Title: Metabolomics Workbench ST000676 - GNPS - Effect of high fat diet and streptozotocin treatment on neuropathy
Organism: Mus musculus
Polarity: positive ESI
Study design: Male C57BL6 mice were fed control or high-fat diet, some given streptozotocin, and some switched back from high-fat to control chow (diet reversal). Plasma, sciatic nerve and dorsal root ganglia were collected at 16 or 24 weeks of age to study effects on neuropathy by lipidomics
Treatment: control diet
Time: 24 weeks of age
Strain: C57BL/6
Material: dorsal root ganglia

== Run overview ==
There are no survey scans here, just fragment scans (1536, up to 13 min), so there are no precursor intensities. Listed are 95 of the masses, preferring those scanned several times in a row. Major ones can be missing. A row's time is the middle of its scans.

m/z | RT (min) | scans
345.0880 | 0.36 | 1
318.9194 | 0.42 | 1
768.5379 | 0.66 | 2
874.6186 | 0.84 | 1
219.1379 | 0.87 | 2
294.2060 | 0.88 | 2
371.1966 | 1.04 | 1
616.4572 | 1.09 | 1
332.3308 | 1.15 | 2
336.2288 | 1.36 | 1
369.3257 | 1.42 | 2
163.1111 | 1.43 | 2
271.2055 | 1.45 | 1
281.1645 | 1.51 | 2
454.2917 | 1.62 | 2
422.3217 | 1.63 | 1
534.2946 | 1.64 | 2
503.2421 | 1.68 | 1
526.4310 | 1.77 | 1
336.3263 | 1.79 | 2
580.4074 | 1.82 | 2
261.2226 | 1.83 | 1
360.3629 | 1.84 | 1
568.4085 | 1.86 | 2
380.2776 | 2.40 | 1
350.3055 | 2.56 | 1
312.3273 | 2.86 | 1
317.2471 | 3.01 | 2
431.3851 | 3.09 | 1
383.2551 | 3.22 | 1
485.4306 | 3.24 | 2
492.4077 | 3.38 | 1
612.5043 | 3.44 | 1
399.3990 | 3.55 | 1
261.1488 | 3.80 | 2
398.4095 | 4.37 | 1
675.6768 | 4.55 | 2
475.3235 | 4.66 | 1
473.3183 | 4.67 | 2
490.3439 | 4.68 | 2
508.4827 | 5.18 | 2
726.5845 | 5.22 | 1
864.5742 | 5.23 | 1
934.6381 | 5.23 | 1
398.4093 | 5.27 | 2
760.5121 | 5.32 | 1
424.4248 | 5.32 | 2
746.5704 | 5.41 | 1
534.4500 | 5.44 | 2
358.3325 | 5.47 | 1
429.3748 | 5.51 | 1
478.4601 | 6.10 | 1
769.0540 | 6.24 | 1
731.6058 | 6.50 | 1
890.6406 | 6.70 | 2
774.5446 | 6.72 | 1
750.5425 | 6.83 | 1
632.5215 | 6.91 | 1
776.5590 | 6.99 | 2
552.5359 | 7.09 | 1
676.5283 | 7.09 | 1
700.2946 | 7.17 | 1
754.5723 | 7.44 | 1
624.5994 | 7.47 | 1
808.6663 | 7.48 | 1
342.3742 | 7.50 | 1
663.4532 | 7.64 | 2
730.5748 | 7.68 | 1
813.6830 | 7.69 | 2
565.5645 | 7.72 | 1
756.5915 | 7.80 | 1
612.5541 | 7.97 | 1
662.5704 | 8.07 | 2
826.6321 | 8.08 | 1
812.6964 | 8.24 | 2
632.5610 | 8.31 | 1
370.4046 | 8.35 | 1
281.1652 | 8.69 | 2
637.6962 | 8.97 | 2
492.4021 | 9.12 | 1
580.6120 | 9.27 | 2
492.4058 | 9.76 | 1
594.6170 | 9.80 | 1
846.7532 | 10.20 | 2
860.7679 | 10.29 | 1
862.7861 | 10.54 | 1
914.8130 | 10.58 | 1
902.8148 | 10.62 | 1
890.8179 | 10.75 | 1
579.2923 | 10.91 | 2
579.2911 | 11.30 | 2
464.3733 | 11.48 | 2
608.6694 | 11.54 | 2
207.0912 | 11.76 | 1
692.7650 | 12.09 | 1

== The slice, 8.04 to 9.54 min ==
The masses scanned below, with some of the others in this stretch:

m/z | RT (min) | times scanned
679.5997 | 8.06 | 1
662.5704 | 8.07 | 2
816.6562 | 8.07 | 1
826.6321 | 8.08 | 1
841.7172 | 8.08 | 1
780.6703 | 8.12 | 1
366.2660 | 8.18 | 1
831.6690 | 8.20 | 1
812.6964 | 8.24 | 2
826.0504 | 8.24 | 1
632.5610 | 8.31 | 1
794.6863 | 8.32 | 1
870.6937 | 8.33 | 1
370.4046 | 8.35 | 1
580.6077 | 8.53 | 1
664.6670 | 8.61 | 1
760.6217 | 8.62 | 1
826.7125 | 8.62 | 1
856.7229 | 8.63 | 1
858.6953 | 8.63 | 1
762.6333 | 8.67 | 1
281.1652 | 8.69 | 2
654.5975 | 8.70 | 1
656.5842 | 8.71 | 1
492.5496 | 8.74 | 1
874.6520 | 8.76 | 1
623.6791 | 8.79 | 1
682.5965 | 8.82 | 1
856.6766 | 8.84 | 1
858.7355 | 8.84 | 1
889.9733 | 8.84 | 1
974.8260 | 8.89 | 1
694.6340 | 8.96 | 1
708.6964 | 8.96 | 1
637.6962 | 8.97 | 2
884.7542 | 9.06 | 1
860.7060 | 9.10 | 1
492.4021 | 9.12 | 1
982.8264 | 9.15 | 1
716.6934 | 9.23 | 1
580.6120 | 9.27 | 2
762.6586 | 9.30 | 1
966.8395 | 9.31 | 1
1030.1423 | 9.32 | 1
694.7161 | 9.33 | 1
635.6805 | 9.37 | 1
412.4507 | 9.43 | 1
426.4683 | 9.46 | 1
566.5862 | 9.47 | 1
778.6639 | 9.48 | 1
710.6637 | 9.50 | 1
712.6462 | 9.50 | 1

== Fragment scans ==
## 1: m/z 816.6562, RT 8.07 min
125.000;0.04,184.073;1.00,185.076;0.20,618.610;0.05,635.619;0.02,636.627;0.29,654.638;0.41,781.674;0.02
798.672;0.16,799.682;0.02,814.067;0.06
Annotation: Likely formula C46H90NO8P ([M+H]+, ion C46H91NO8P+). (p = 0.97) Class: Glycerophospholipids.

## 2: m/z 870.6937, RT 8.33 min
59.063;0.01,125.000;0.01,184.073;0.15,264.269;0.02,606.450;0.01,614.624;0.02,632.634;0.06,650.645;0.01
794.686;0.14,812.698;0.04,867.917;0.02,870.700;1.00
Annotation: Fragments are those of a phosphatidylcholine. Mass fits PC 42:2, C50H96NO8P, as [M+H]+. Sum composition; the individual chains are not resolved.

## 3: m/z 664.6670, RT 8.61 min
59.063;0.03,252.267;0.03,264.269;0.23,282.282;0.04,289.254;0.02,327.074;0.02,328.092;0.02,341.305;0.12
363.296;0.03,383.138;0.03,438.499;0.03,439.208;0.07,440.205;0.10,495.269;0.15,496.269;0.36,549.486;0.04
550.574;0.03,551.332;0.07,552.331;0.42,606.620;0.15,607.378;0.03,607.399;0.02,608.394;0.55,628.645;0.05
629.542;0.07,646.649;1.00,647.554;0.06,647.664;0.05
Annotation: Likely formula C43H85NO3 ([M+H]+, ion C43H86NO3+). (p = 0.92)

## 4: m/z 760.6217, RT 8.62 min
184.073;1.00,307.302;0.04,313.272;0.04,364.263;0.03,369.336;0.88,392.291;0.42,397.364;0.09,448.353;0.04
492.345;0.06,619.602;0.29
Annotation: The ion is C43H87NO7P+. (p = 1.00) Class: Glycerophospholipids.

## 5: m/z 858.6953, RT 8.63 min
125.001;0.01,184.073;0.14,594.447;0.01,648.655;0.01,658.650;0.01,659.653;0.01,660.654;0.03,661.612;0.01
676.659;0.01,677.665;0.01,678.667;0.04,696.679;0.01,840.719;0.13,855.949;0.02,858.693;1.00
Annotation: Lipid: PC 41:1 (C49H96NO8P, [M+H]+).

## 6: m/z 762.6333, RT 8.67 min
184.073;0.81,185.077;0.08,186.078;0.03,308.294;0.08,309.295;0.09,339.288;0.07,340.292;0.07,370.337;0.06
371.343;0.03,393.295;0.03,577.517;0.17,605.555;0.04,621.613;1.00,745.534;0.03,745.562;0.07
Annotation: The ion is C43H89NO7P+. (p = 1.00) Class: Glycerophospholipids.

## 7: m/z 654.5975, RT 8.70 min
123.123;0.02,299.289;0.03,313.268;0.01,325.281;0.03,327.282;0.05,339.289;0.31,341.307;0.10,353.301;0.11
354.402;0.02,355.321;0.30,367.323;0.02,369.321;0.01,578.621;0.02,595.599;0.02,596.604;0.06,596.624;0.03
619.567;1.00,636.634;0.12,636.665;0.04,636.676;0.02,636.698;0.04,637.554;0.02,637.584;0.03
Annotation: Likely formula C40H76O5 ([M+NH4]+, ion C40H80NO5+). This scan alone may not settle the call. (p = 0.71)

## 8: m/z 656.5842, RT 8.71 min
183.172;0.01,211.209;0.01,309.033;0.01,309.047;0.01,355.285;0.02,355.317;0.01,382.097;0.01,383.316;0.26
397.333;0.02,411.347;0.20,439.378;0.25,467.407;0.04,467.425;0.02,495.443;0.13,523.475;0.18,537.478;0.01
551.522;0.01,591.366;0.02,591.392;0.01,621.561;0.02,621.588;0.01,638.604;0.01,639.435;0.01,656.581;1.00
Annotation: The ion is C39H78NO6+. (p = 1.00)

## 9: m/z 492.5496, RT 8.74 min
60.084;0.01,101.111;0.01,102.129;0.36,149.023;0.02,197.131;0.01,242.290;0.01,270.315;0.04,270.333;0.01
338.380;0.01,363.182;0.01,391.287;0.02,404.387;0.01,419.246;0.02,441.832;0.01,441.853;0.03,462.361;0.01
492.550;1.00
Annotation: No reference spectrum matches. Formula candidates: C34H70N+ 0.65. Fragments with one fitting formula: 102.129 C6H16N+.

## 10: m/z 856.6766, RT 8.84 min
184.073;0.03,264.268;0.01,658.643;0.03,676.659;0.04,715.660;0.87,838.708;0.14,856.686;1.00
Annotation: [M+H]+ of PE 44:2, C49H94NO8P (rule-based lipid annotation).

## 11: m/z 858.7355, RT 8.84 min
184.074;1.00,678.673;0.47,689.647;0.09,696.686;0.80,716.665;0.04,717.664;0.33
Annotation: [M+H]+ of PC O-42:1, C50H100NO7P (rule-based lipid annotation). Only the total of carbons and double bonds is known.

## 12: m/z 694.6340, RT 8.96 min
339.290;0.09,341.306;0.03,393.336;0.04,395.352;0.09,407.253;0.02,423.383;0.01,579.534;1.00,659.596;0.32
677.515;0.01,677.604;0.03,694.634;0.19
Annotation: Likely formula C43H80O5 ([M+NH4]+, ion C43H84NO5+). (p = 0.97)

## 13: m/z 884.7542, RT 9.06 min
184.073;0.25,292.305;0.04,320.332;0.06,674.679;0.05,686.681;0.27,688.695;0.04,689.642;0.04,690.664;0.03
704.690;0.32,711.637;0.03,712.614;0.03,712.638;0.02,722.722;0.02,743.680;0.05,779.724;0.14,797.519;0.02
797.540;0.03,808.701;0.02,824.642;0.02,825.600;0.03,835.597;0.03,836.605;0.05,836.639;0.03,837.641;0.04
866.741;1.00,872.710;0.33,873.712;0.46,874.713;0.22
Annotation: A weak lead: HexCer 46:1;O3, C52H101NO9, [M+H]+. (p = 0.53)

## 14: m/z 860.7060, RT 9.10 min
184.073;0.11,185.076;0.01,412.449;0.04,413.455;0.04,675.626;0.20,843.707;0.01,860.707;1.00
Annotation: Lipid: PC 41:0 (C49H98NO8P, [M+H]+).

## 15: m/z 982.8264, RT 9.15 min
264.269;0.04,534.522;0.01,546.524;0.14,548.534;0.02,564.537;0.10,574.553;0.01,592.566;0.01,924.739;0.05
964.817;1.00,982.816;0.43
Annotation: Likely formula C58H111NO10 ([M+H]+, ion C58H112NO10+). (p = 0.87).
Candidates for C58H111NO10 [M+H]+, with the chance of each: CCCCCCCCCCCCCC=CC(O)C(COC1OC(CO)C(O)C(O)C1OC(=O)CCCCCCCCCCCCCCC)NC(=O)C(O)CCCCCCCCCCCCCCCC: 0.21; other: 0.79

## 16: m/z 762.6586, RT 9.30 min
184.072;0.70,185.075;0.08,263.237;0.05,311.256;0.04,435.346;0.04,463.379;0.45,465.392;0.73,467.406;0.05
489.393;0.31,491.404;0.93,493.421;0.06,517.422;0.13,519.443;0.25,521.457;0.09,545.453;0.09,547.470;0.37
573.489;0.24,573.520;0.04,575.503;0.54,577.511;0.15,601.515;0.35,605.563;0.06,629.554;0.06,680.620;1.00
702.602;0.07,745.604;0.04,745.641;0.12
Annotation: Formula only (level 4): ion C47H88NO6+; adduct uncertain.

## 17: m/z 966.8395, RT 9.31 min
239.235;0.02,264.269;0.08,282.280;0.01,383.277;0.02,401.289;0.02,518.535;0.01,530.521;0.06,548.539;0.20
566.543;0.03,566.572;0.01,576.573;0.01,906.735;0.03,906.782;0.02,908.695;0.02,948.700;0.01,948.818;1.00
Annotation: Likely formula C58H111NO9 ([M+H]+, ion C58H112NO9+). (p = 0.97).
Candidates for C58H111NO9 [M+H]+, with the chance of each: CCCCCCCCCCCCCC=CC(O)C(COC1OC(CO)C(O)C(O)C1OC(=O)CCCCCCCCCCCCCCC)NC(=O)CCCCCCCCCCCCCCCCC (in silico): 0.17; CCCCCCCCCCCCCC=CC(O)C(COC1OC(COC(=O)CCCCCCCCCCCCCCC)C(O)C(O)C1O)NC(=O)CCCCCCCCCCCCCCCCC (in silico): 0.03; other: 0.80

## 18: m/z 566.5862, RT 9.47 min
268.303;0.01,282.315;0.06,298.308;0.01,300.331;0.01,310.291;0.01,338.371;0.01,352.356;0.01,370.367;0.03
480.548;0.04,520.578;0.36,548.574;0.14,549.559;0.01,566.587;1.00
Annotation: Likely formula C37H75NO2 ([M+H]+, ion C37H76NO2+). (p = 0.96)

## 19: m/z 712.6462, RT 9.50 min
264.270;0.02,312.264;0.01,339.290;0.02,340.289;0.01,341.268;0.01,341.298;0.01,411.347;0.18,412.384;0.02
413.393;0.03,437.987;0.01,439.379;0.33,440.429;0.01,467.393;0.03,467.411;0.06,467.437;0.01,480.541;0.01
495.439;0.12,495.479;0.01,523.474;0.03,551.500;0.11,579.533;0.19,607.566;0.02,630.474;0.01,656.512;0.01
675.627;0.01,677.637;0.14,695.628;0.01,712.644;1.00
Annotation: The ion is C43H86NO6+. (p = 1.00) Class: Glycerolipids.

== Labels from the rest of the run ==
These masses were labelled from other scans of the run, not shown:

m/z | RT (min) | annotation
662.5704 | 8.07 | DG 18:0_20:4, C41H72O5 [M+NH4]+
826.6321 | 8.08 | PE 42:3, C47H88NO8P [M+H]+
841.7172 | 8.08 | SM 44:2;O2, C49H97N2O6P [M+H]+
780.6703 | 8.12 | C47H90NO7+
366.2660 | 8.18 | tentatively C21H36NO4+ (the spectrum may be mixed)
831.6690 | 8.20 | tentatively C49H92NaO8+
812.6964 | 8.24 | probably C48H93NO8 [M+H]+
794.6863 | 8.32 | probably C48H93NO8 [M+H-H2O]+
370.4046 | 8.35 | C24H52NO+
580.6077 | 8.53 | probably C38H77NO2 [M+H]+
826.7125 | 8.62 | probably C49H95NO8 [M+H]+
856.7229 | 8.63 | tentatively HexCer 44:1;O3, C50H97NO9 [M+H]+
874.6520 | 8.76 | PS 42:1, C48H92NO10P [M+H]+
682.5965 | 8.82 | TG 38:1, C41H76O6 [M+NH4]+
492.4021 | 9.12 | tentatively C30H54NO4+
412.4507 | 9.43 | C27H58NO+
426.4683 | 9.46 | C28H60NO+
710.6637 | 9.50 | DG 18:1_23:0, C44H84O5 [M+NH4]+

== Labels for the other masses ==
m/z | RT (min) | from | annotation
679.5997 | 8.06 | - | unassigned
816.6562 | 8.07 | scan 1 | probably C46H90NO8P [M+H]+
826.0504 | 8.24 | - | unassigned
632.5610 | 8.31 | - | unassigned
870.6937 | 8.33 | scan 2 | PC 42:2, C50H96NO8P [M+H]+
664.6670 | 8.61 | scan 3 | probably C43H85NO3 [M+H]+
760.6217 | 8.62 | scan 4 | C43H87NO7P+
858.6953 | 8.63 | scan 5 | PC 41:1, C49H96NO8P [M+H]+
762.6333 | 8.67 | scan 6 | C43H89NO7P+
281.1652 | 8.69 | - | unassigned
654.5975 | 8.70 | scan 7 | probably C40H76O5 [M+NH4]+
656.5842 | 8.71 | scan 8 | C39H78NO6+
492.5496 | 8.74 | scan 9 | unassigned
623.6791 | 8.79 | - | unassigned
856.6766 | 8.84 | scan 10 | PE 44:2, C49H94NO8P [M+H]+
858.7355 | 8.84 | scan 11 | PC O-42:1, C50H100NO7P [M+H]+
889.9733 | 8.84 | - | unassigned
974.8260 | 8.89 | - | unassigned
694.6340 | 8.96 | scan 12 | probably C43H80O5 [M+NH4]+
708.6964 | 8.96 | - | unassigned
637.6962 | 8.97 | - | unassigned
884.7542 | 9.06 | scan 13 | tentatively HexCer 46:1;O3, C52H101NO9 [M+H]+
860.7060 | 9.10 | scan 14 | PC 41:0, C49H98NO8P [M+H]+
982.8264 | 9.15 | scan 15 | probably C58H111NO10 [M+H]+
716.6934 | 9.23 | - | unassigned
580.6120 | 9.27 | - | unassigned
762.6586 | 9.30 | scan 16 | C47H88NO6+
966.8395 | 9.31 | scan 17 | probably C58H111NO9 [M+H]+
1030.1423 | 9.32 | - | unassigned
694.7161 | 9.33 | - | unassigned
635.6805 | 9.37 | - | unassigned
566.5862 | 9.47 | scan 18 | probably C37H75NO2 [M+H]+
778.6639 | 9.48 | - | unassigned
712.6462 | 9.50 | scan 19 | C43H86NO6+